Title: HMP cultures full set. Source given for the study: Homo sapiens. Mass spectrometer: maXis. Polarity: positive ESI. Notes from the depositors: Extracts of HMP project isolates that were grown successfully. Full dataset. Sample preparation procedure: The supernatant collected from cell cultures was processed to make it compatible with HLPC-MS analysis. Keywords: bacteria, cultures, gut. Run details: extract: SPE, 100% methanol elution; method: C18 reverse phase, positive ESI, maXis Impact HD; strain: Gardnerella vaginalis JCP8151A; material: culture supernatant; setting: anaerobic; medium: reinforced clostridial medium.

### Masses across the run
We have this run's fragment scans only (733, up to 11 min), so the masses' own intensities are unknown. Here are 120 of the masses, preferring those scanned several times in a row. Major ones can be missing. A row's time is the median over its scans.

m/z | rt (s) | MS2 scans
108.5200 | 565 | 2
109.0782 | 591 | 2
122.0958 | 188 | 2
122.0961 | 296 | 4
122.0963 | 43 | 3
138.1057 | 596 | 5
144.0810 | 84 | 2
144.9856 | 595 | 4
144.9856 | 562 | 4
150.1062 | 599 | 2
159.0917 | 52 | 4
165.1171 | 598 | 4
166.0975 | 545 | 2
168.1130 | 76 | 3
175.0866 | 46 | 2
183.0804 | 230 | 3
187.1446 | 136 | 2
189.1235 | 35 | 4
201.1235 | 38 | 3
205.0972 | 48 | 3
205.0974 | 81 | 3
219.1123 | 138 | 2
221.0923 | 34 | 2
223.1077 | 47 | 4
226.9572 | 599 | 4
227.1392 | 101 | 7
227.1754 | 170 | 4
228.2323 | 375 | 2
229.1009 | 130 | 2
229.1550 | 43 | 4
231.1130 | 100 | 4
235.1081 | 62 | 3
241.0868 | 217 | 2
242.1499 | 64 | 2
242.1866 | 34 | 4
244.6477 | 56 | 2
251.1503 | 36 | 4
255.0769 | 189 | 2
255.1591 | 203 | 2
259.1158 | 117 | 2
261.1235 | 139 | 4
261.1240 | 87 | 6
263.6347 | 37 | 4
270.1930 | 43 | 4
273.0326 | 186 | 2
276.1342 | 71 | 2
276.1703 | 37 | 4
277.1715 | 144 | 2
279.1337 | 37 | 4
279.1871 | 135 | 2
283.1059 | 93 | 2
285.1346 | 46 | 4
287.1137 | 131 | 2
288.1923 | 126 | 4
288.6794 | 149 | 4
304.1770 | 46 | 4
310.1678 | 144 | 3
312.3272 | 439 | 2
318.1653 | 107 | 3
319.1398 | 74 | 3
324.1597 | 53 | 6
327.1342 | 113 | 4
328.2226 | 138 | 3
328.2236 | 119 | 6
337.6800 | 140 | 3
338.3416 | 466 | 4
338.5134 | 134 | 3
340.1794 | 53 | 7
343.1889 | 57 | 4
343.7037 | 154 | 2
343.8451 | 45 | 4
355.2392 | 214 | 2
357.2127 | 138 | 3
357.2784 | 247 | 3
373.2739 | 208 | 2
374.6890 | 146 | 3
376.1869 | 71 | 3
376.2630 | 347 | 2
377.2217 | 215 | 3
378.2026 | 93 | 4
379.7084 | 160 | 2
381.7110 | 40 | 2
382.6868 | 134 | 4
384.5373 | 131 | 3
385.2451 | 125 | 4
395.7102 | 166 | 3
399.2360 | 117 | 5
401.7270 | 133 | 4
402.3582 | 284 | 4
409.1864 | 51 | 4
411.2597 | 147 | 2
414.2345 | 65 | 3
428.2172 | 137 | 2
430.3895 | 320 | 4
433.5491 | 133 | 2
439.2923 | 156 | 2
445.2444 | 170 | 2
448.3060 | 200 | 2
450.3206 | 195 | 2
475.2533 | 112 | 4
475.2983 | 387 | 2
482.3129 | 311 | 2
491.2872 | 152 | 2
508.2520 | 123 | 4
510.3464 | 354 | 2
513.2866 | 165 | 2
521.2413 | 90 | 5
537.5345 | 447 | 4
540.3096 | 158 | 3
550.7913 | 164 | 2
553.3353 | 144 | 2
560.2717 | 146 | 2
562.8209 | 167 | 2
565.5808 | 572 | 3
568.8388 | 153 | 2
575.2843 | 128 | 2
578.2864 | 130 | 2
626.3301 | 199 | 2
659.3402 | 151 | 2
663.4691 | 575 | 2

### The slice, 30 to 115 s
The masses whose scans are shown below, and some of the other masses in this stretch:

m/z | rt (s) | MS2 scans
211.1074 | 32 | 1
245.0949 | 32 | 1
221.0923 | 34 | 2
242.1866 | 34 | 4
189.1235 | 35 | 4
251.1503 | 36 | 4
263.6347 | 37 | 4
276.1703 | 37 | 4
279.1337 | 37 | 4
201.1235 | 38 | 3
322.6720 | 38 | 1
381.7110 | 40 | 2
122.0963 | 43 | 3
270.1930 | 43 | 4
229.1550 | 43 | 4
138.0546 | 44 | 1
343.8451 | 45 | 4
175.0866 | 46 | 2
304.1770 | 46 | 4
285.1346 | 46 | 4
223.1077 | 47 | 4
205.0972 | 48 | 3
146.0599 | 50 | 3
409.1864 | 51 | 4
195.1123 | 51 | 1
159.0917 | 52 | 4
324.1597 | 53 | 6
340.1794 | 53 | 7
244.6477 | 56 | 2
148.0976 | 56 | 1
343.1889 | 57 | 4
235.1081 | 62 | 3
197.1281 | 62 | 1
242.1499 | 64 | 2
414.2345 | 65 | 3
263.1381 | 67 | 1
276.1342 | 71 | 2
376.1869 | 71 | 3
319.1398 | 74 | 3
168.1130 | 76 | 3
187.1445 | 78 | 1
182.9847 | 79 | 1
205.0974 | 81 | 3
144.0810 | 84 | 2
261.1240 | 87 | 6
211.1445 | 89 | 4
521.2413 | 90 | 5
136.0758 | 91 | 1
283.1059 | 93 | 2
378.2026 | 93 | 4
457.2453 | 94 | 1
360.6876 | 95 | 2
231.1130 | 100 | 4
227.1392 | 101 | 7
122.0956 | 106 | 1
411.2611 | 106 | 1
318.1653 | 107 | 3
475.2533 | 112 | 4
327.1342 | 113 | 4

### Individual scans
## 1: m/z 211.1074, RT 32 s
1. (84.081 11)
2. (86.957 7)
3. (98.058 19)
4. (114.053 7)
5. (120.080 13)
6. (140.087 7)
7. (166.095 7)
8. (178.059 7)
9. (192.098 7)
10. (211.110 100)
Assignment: Fragments with one fitting formula: 84.081 C5H10N+. No confident formula. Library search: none.

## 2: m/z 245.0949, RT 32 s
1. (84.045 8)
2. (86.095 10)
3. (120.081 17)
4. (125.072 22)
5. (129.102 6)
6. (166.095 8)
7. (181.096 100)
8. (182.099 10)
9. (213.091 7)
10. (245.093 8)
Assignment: Best ion formula, uncertain: C10H17N2O3S+. Class: Carboxylic acids and derivatives.
Peaks: 120.081 C8H10N+ loss of C2H7NO3S | 125.072 C6H9N2O+ loss of C4H8O2S | 129.102 C6H13N2O+ loss of C4H4O2S | 181.096 C9H13N2O2+ loss of CH4OS | 245.093 C10H17N2O3S+ (precursor)
Structure candidates for C10H16N2O3S [M+H]+, most likely first: Cyclo(L-Pro-OMet), C[S+]([O-])CCC1NC(=O)C2CCCN2C1=O (0.38) | not listed (0.62)

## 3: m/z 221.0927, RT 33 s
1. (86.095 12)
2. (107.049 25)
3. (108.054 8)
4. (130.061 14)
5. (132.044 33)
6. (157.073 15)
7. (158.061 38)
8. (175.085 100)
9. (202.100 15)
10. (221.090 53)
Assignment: Ion C11H13N2O3+, likely [M+H]+ of C11H12N2O3; structure open.
Peaks: 107.049 C7H7O+ loss of C4H6N2O2 | 132.044 C8H6NO+ loss of C3H7NO2 | 175.085 C10H11N2O+ loss of CH2O2 | 221.090 C11H13N2O3+ (precursor)
Structure candidates for C11H12N2O3 [M+H]+, most likely first: Oxindolylalanine, NC(CC1C(=O)Nc2ccccc21)C(=O)O (0.14) | 2-hydroxy-tryptophan, NC(Cc1c(O)[nH]c2ccccc12)C(=O)O (0.08) | not listed (0.78)

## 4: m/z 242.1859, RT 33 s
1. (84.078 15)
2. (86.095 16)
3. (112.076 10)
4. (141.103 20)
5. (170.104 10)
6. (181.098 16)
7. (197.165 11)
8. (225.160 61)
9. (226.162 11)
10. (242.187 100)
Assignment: Best ion formula, uncertain: C12H24N3O2+.
Peaks: 112.076 C6H10NO+ loss of C6H14N2O | 197.165 C11H21N2O+ loss of CH3NO | 225.160 C12H21N2O2+ loss of NH3 | 242.187 C12H24N3O2+ (precursor)
Structure candidates for C12H23N3O2 [M+H]+, most likely first: 3-(4-aminobutyl)-6-(2-methylpropyl)piperazine-2,5-dione, CC(C)CC1NC(=O)C(CCCCN)NC1=O (0.21) | 3-(4-aminobutyl)-6-[(2S)-butan-2-yl]piperazine-2,5-dione, CCC(C)C1NC(=O)C(CCCCN)NC1=O (in silico) (0.03) | not listed (0.76)

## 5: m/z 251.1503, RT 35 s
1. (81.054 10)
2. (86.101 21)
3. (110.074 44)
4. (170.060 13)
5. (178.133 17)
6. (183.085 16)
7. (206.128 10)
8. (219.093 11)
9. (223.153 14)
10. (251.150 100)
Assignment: Ion formula C12H19N4O2+; adduct and structure open. A better scan would help confirm this.

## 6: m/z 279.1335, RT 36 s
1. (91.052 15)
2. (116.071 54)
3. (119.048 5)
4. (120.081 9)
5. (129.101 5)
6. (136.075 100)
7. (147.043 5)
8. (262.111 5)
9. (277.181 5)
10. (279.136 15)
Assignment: [M+H]+ of C14H18N2O4; probably tyrosyl-proline, NC(Cc1ccc(O)cc1)C(=O)N1CCCC1C(=O)O or a near isomer. Class: Carboxylic acids and derivatives.
Peaks: 116.071 C5H10NO2+ loss of C9H9NO2 | 119.048 C8H7O+ loss of C6H12N2O3 | 120.081 C8H10N+ loss of C6H9NO4 | 136.075 C8H10NO+ loss of C6H9NO3 | 147.043 C9H7O2+ loss of C5H12N2O2 | 279.136 C14H19N2O4+ (precursor)

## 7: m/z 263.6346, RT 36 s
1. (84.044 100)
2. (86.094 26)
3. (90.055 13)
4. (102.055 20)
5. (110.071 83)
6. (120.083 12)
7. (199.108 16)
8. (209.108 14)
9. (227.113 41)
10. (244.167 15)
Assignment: No confident formula. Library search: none.

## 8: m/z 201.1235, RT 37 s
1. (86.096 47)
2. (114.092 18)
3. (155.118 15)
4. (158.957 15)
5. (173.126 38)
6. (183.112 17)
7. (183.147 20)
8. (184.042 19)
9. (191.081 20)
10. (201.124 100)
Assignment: Ion C9H17N2O3+, likely [M+H]+ of C9H16N2O3; structure open.

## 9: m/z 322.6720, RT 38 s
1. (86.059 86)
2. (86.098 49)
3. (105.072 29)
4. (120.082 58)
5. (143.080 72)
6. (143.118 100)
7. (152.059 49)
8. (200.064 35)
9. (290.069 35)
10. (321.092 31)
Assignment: Fragments with one fitting formula: 120.082 C8H10N+, 86.059 C4H8NO+. No confident formula. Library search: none.

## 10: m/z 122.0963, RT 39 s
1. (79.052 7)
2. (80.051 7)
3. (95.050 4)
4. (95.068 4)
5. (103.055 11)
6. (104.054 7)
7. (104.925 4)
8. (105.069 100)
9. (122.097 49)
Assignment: Ion formula C8H12N+; adduct and structure open. A better scan would help confirm this.
Peaks: 105.069 C8H9+ loss of NH3 | 122.097 C8H12N+ (precursor)

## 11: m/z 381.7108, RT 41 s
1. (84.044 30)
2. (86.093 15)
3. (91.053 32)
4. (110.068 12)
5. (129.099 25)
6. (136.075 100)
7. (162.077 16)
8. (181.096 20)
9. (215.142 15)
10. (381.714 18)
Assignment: Fragments with one fitting formula: 91.053 C7H7+, 84.044 C4H6NO+. No confident formula. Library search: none.

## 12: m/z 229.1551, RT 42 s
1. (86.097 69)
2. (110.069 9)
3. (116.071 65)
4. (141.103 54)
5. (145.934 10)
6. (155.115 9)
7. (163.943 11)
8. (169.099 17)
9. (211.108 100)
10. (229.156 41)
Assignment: Ion C11H21N2O3+, likely [M+H]+ of C11H20N2O3; structure open. Class: Carboxylic acids and derivatives. A better scan would help confirm this.
Peaks: 86.097 C5H12N+ loss of C6H9NO3 | 116.071 C5H10NO2+ loss of C6H11NO | 141.103 C7H13N2O+ loss of C4H8O2 | 229.156 C11H21N2O3+ (precursor)
Structure candidates for C11H20N2O3 [M+H]+, most likely first: Leucylproline, CC(C)CC(N)C(=O)N1CCCC1C(=O)O (0.27) | H-Ile-Pro-OH, CCC(C)C(N)C(=O)N1CCCC1C(=O)O (0.14) | not listed (0.59)

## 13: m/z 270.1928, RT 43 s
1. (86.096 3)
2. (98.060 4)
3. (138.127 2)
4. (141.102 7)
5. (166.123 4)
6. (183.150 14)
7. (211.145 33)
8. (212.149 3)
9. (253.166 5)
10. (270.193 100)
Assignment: Ion C12H24N5O2+, likely [M+H]+ of C12H23N5O2; structure open. Class: Carboxylic acids and derivatives.
Peaks: 86.096 C5H12N+ loss of C7H12N4O2 | 98.060 C5H8NO+ loss of C7H16N4O | 138.127 C9H16N+ loss of C3H8N4O2 | 141.102 C7H13N2O+ loss of C5H11N3O | 166.123 C10H16NO+ loss of C2H8N4O | 183.150 C10H19N2O+ loss of C2H5N3O | 253.166 C12H21N4O2+ loss of NH3 | 270.193 C12H24N5O2+ (precursor)
Structure candidates for C12H23N5O2 [M+H]+, most likely first: cyclo(L-Leu-Arg), CC(C)CC1NC(=O)C(CCCNC(=N)N)NC1=O (0.43) | CCC(C)C1NC(=O)C(CCCNC(=N)N)NC1=O (in silico) (0.06) | not listed (0.51)

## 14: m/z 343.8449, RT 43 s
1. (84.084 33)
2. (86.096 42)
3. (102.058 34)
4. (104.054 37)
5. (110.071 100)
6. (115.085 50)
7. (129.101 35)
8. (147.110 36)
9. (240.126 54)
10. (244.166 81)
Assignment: Fragments with one fitting formula: 115.085 C5H11N2O+, 86.096 C5H12N+. No confident formula. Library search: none.

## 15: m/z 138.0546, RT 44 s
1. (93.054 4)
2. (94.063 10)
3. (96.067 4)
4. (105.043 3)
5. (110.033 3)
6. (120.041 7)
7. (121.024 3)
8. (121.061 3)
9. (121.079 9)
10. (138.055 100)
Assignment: Ion formula C7H8NO2+; adduct and structure open.

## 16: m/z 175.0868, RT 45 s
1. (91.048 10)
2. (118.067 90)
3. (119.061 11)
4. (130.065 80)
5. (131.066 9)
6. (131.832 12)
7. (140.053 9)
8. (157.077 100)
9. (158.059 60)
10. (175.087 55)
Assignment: Ion formula C10H11N2O+; adduct and structure open. A better scan would help confirm this.

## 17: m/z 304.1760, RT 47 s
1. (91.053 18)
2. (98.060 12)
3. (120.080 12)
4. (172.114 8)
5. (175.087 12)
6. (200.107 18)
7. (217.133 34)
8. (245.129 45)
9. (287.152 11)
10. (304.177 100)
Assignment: [M+H]+ of C15H21N5O2; probably N=C(N)NCCCC1NC(=O)C(Cc2ccccc2)NC1=O or a near isomer. Class: Carboxylic acids and derivatives.
Peaks: 91.053 C7H7+ | 98.060 C5H8NO+ | 120.080 C8H10N+ loss of C7H12N4O2 | 175.087 C10H11N2O+ loss of C5H11N3O | 200.107 C13H14NO+ loss of C2H8N4O | 217.133 C13H17N2O+ loss of C2H5N3O | 245.129 C14H17N2O2+ loss of CH5N3 | 287.152 C15H19N4O2+ loss of NH3 | 304.177 C15H22N5O2+ (precursor)

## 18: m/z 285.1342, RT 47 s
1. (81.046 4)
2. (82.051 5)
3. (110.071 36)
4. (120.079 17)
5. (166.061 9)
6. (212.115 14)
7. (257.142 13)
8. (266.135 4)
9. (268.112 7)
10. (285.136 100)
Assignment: Best ion formula, uncertain: C15H17N4O2+. A better scan would help confirm this.

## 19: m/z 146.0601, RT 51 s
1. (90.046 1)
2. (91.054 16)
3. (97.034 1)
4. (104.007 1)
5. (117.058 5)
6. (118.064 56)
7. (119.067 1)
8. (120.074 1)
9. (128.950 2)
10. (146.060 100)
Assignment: Ion formula C9H8NO+; adduct and structure open. A better scan would help confirm this.
Peaks: 91.054 C7H7+ loss of C2HNO | 118.064 C8H8N+ loss of CO | 146.060 C9H8NO+ (precursor)

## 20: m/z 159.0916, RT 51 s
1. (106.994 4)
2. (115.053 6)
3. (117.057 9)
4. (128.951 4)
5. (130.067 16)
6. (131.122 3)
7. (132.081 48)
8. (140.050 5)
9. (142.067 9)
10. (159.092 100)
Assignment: Ion formula C10H11N2+; adduct and structure open. A better scan would help confirm this.
Peaks: 115.053 C9H7+ loss of CH4N2 | 117.057 C8H7N+• | 132.081 C9H10N+ loss of HCN | 159.092 C10H11N2+ (precursor)
Structure candidates, most likely first: 1,2,3,4-tetrahydropyrrolo[2,3-b]indole, c1ccc2c3c([nH]c2c1)NCC3 as [M+H]+ (0.17) | 2-amino-1-(1H-indol-3-yl)ethanol, NCC(O)c1c[nH]c2ccccc12 as [M+H-H2O]+ (0.03) | not listed (0.80)

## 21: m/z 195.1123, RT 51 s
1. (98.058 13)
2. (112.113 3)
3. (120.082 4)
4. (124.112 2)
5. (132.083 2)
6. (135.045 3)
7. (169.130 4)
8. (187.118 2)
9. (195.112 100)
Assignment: Ion formula C10H15N2O2+; adduct and structure open. A better scan would help confirm this.

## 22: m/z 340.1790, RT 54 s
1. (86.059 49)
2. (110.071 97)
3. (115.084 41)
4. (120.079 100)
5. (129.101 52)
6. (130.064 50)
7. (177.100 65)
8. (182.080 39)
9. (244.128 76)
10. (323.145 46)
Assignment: Tentatively Alogliptin, Cn1c(=O)cc(N2CCCC(N)C2)n(Cc2ccccc2C#N)c1=O or a related isomer (C18H21N5O2, [M+H]+). A better scan would help confirm this.
Peaks: 86.059 C4H8NO+ | 110.071 C5H8N3+ | 120.079 C8H10N+ | 129.101 C6H13N2O+ | 130.064 C9H8N+ | 177.100 C8H11N5+• | 182.080 C7H10N4O2+•
Structure candidates for C18H21N5O2 [M+H]+, most likely first: Alogliptin, Cn1c(=O)cc(N2CCCC(N)C2)n(Cc2ccccc2C#N)c1=O (0.38) | not listed (0.62)

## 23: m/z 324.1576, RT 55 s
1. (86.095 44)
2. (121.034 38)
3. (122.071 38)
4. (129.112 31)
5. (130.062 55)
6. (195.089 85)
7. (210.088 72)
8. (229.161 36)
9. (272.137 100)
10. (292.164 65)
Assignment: Best ion formula, uncertain: C20H22NO3+. A better scan would help confirm this.

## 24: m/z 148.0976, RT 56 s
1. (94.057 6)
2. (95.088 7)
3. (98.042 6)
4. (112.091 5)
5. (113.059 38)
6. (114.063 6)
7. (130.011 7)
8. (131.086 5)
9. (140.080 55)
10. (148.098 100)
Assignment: Best ion formula, uncertain: C6H14NO3+. A better scan would help confirm this.

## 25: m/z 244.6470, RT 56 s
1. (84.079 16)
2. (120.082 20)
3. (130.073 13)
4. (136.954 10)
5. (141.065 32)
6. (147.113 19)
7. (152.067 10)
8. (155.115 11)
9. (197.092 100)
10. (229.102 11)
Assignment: No confident formula. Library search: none.

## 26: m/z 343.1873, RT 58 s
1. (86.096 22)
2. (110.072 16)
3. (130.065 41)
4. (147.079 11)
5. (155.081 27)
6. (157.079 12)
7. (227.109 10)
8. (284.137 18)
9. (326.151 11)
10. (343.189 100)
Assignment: Tentatively NC(N)=NCCCC1NC(=O)C(Cc2c[nH]c3ccccc23)NC1=O or a related isomer (C17H22N6O2, [M+H]+). Class: Indoles and derivatives. A better scan would help confirm this.
Peaks: 86.096 C5H12N+ | 130.065 C9H8N+ | 155.081 C7H11N2O2+ loss of C10H12N4 | 343.189 C17H23N6O2+ (precursor)

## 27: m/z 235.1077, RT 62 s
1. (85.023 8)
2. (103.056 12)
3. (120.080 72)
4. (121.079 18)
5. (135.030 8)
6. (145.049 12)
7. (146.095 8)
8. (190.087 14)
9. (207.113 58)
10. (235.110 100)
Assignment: Precursor loses CO to 207.113. Ranked ion formulas (unconfirmed): C12H15N2O3+, score 0.54. The first would be C12H14N2O3 as [M+H]+. Under C12H15N2O3+: peaks explained: 207.113 C11H15N2O2+, 190.087 C11H12NO2+, 146.095 C10H12N+, 120.080 C8H10N+. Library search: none.

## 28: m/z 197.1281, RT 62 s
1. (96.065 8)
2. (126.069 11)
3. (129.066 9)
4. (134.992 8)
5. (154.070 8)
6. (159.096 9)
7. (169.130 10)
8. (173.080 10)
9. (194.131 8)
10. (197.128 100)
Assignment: Ion C10H17N2O2+, likely [M+H]+ of C10H16N2O2; structure open.

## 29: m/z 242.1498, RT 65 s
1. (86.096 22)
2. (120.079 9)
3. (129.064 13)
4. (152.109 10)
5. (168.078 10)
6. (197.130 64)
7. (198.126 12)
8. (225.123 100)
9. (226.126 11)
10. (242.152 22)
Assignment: Tentatively CC(C)CC1NC(=O)C(CCC(N)=O)NC1=O or a related isomer (C11H19N3O3, [M+H]+). Class: Carboxylic acids and derivatives.
Peaks: 86.096 C5H12N+ loss of C6H8N2O3 | 168.078 C9H12O3+• | 225.123 C11H17N2O3+ loss of NH3 | 242.152 C11H20N3O3+ (precursor)

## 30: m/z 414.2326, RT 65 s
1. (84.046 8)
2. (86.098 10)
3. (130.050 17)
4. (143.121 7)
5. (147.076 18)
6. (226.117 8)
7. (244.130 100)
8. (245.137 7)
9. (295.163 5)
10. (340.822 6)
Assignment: Ion C18H32N5O6+, likely [M+H]+ of C18H31N5O6; structure open. A better scan would help confirm this.
Peaks: 130.050 C5H8NO3+ | 147.076 C5H11N2O3+ | 226.117 C10H16N3O3+ loss of C8H16N2O3 | 244.130 C10H18N3O4+ loss of C8H14N2O2 | 245.137 C12H21O5+ loss of C6H11N5O | 295.163 C15H23N2O4+ loss of C3H9N3O2
Structure candidates for C18H31N5O6 [M+H]+, most likely first: CCC(C)C(NC(=O)CN)C(=O)N1CCCC1C(=O)NC(CCC(N)=O)C(=O)O (in silico) (0.09) | CC(C)CC(NC(=O)CN)C(=O)N1CCCC1C(=O)NC(CCC(N)=O)C(=O)O (in silico) (0.04) | not listed (0.87)

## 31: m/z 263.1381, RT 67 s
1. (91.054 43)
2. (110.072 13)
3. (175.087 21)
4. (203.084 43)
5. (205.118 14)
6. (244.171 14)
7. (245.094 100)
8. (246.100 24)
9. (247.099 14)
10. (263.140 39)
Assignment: Best ion formula, uncertain: C14H19N2O3+. A better scan would help confirm this. Much of the strong signal is not assigned to this ion.

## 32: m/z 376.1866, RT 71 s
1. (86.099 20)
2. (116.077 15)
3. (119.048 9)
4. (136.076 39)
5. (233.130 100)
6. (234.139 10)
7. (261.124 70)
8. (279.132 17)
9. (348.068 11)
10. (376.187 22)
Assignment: Best ion formula, uncertain: C19H26N3O5+.

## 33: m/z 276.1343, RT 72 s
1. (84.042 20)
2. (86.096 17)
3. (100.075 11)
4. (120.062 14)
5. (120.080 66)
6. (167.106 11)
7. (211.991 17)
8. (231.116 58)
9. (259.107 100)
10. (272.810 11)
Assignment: Ion C14H18N3O3+, likely [M+H]+ of C14H17N3O3; structure open.
Peaks: 86.096 C5H12N+ loss of C9H6N2O3 | 100.075 C5H10NO+ loss of C9H8N2O2 | 120.080 C8H10N+ loss of C6H8N2O3 | 167.106 C10H15O2+ loss of C4H3N3O | 259.107 C14H15N2O3+ loss of NH3

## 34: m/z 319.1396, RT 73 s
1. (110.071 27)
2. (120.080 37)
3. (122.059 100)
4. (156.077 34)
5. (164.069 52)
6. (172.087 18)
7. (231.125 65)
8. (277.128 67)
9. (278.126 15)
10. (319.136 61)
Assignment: Precursor loses C2H2O to 277.128. Ranked ion formulas (unconfirmed): C15H19N4O4+, score 0.62. The first would be C15H18N4O4 as [M+H]+. Under C15H19N4O4+: fragment formulas: 277.128 C13H17N4O3+, 172.087 C10H10N3+, 156.077 C6H10N3O2+, 122.059 C7H8NO+, 120.080 C8H10N+, 110.071 C5H8N3+. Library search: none.

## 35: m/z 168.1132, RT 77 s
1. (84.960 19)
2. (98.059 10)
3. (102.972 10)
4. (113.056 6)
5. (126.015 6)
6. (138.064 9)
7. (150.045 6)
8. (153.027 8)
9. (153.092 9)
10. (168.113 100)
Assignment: Ion formula C8H14N3O+; adduct and structure open. A better scan would help confirm this.

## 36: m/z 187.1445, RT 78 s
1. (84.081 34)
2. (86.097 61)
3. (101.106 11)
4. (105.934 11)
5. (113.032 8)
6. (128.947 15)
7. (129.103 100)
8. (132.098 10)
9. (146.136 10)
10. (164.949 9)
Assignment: Ion C9H19N2O2+, likely [M+H]+ of C9H18N2O2; structure open. A better scan would help confirm this.
Peaks: 84.081 C5H10N+ loss of C4H9NO2 | 86.097 C5H12N+ loss of C4H7NO2 | 129.103 C6H13N2O+ loss of C3H6O

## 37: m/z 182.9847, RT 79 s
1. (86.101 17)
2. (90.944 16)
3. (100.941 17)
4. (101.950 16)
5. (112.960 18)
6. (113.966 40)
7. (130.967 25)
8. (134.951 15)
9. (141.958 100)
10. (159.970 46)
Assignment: Reads as inorganic or metal-containing ion. A better scan would help confirm this.

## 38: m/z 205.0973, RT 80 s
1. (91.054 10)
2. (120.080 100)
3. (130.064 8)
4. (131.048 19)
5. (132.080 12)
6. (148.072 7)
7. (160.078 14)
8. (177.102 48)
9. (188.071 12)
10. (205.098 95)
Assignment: Tentatively O=C1CNC(=O)C(Cc2ccccc2)N1 or a related isomer (C11H12N2O2, [M+H]+). Class: Carboxylic acids and derivatives.
Peaks: 91.054 C7H7+ loss of C4H6N2O2 | 120.080 C8H10N+ loss of C3H3NO2 | 130.064 C9H8N+ loss of C2H5NO2 | 131.048 C9H7O+ loss of C2H6N2O | 132.080 C9H10N+ loss of C2H3NO2 | 177.102 C10H13N2O+ loss of CO | 188.071 C11H10NO2+ loss of NH3 | 205.098 C11H13N2O2+ (precursor)

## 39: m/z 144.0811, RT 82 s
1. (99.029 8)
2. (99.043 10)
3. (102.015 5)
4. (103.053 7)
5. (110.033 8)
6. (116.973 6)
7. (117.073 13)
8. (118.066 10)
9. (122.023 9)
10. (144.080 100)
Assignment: Best ion formula, uncertain: C10H10N+.

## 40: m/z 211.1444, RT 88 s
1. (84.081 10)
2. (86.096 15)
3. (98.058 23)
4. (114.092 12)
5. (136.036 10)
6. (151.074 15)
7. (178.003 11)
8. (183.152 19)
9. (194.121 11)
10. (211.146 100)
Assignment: Fragments with one fitting formula: 114.092 C6H12NO+, 86.096 C5H12N+, 84.081 C5H10N+. No confident formula. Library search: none.

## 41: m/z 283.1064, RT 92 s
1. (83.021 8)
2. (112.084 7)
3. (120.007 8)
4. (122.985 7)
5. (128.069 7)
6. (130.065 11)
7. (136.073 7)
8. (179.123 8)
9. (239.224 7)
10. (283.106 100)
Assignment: Ion formula C14H16N2NaO3+; adduct and structure open. Another ion of the same compound would help confirm this.

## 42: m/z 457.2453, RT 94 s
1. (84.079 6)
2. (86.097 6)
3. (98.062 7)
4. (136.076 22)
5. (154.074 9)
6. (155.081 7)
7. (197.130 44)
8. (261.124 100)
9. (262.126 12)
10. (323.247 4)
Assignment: Tentatively Mabetailiamide, CC(C)C1NC(=O)C2CCCN2C(=O)C(Cc2ccc(O)cc2)NC(=O)C2CCCN2C1=O or a related isomer (C24H32N4O5, [M+H]+). Class: Carboxylic acids and derivatives.
Peaks: 86.097 C5H12N+ | 136.076 C8H10NO+ | 155.081 C7H11N2O2+ | 261.124 C14H17N2O3+ loss of C10H16N2O2 | 323.247 C22H31N2+ loss of C2H2N2O5

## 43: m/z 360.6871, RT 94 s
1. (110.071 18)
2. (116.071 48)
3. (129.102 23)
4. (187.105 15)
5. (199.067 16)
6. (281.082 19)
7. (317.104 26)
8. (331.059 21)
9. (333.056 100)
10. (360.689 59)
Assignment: Fragments with one fitting formula: 116.071 C5H10NO2+. No confident formula. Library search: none.

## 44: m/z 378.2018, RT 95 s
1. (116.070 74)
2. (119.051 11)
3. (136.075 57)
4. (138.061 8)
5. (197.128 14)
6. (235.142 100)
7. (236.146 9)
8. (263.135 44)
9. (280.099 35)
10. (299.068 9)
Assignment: Ion C19H28N3O5+, likely [M+H]+ of C19H27N3O5; structure open. Class: Carboxylic acids and derivatives.
Peaks: 116.070 C5H10NO2+ | 136.075 C8H10NO+ | 197.128 C10H17N2O2+ loss of C9H11NO3 | 235.142 C13H19N2O2+ loss of C6H9NO3
Structure candidates for C19H27N3O5 [M+H]+, most likely first: Val-Tyr-Pro, CC(C)C(N)C(=O)NC(Cc1ccc(O)cc1)C(=O)N1CCCC1C(=O)O (0.21) | Tyr-Val-Pro, CC(C)C(NC(=O)C(N)Cc1ccc(O)cc1)C(=O)N1CCCC1C(=O)O (0.14) | CC(C)C(NC(=O)C(N)Cc1cccc(O)c1)C(=O)N1CCCC1C(=O)O (in silico) (0.03) | not listed (0.62)

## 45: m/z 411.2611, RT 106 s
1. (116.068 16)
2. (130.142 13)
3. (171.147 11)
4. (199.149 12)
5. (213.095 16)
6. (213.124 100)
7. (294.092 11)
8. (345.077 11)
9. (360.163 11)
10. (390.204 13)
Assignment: Ion C20H35N4O5+, likely [M+H]+ of C20H34N4O5; structure open. A better scan would help confirm this.
Peaks: 199.149 C15H19+ | 213.124 C10H17N2O3+ loss of C10H18N2O2
Structure candidates for C20H34N4O5 [M+H]+, most likely first: CC(C)C(N)C(=O)NC(C(=O)N1CCCC1C(=O)N1CCCC1C(=O)O)C(C)C (0.39) | CC(C)C(N)C(=O)N1CCCC1C(=O)OC(=O)C1CCCN1C(=O)C(N)C(C)C (0.03) | not listed (0.58)

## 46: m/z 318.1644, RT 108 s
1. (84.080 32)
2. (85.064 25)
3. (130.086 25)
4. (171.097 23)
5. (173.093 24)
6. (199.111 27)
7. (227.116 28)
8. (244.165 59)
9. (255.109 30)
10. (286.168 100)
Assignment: Best ion formula, uncertain: C13H24N3O6+. A better scan would help confirm this.

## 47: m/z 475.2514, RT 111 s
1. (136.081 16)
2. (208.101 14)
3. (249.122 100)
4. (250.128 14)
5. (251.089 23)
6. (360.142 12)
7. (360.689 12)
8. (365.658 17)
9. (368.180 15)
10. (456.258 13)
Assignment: Ion formula C22H36N4NaO6+; adduct and structure open. A better scan would help confirm this.
Peaks: 250.128 C10H20NO6+ | 360.142 C17H23NNaO6+ loss of C5H13N3

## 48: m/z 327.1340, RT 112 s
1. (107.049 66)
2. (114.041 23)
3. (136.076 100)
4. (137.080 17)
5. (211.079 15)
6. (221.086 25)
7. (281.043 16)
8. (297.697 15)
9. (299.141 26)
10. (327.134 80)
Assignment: Ion C18H19N2O4+, likely [M+H]+ of C18H18N2O4; structure open.

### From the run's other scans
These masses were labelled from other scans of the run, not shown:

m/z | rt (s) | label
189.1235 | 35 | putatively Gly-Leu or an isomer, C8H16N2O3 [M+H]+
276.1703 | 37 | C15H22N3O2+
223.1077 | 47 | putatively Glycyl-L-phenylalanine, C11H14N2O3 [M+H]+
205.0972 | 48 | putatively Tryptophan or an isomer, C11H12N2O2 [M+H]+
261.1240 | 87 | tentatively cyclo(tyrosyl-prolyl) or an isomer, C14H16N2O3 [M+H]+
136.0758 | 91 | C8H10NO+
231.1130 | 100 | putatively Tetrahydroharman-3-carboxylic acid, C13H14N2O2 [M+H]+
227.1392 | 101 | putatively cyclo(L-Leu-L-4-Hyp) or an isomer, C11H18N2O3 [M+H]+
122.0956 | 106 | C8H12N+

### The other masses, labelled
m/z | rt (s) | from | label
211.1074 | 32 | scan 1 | unassigned
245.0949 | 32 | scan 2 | tentatively C10H17N2O3S+
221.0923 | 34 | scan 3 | probably C11H12N2O3 [M+H]+
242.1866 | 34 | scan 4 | tentatively C12H24N3O2+
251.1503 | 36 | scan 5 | probably C12H19N4O2+
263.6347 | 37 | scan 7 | unassigned
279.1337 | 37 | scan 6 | likely tyrosyl-proline or an isomer, C14H18N2O4 [M+H]+
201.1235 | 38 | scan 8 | probably C9H16N2O3 [M+H]+
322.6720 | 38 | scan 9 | unassigned
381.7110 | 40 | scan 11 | unassigned
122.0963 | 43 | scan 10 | probably C8H12N+
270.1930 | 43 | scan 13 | probably C12H23N5O2 [M+H]+
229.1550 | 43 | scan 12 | probably C11H20N2O3 [M+H]+
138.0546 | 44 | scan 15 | probably C7H8NO2+
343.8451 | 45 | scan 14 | unassigned
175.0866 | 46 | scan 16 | probably C10H11N2O+
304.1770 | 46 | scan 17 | likely N=C(N)NCCCC1NC(=O)C(Cc2ccccc2)NC1=O or an isomer, C15H21N5O2 [M+H]+
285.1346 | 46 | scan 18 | tentatively C15H17N4O2+
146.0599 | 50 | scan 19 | probably C9H8NO+
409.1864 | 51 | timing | probably [2M+H]+ of the molecule that gives 205.0972 (putatively Tryptophan or an isomer)
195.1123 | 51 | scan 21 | probably C10H15N2O2+
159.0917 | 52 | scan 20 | probably C10H11N2+
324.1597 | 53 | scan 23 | tentatively C20H22NO3+
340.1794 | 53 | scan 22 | tentatively Alogliptin or an isomer, C18H21N5O2 [M+H]+
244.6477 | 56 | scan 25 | unassigned
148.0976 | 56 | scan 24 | tentatively C6H14NO3+
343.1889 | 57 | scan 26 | tentatively NC(N)=NCCCC1NC(=O)C(Cc2c[nH]c3ccccc23)NC1=O or an isomer, C17H22N6O2 [M+H]+
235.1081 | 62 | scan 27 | unassigned
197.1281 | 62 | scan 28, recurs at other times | probably C10H16N2O2 [M+H]+ (perhaps background, or a peak's tail)
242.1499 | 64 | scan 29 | tentatively CC(C)CC1NC(=O)C(CCC(N)=O)NC1=O or an isomer, C11H19N3O3 [M+H]+
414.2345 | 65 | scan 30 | probably C18H31N5O6 [M+H]+
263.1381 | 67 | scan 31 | tentatively C14H19N2O3+ (the spectrum may be mixed)
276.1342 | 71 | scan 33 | probably C14H17N3O3 [M+H]+
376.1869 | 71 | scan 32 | tentatively C19H26N3O5+
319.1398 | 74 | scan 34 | unassigned
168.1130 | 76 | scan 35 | probably C8H14N3O+
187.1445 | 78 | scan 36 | probably C9H18N2O2 [M+H]+
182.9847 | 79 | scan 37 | probably an inorganic or metal-containing ion
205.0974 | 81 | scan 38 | tentatively O=C1CNC(=O)C(Cc2ccccc2)N1 or an isomer, C11H12N2O2 [M+H]+
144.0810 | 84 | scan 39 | tentatively C10H10N+
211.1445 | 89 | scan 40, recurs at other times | unassigned (perhaps background, or a peak's tail)
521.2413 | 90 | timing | probably [2M+H]+ of the molecule that gives 261.1240 (tentatively cyclo(tyrosyl-prolyl) or an isomer)
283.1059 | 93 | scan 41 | probably C14H16N2NaO3+
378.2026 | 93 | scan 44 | probably C19H27N3O5 [M+H]+
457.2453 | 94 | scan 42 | tentatively Mabetailiamide or an isomer, C24H32N4O5 [M+H]+
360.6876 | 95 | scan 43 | unassigned
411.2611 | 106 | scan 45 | probably C20H34N4O5 [M+H]+
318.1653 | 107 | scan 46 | tentatively C13H24N3O6+
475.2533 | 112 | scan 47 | probably C22H36N4NaO6+
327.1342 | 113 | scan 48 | probably C18H18N2O4 [M+H]+

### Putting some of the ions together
- At 48 s, 2 masses probably come from one molecule, putatively Tryptophan or an isomer (C11H12N2O2): 205.0972 [M+H]+ and 409.1864 [2M+H]+.
- At 87 s, 2 masses probably come from one molecule, tentatively cyclo(tyrosyl-prolyl) or an isomer (C14H16N2O3): 261.1240 [M+H]+ and 521.2413 [2M+H]+.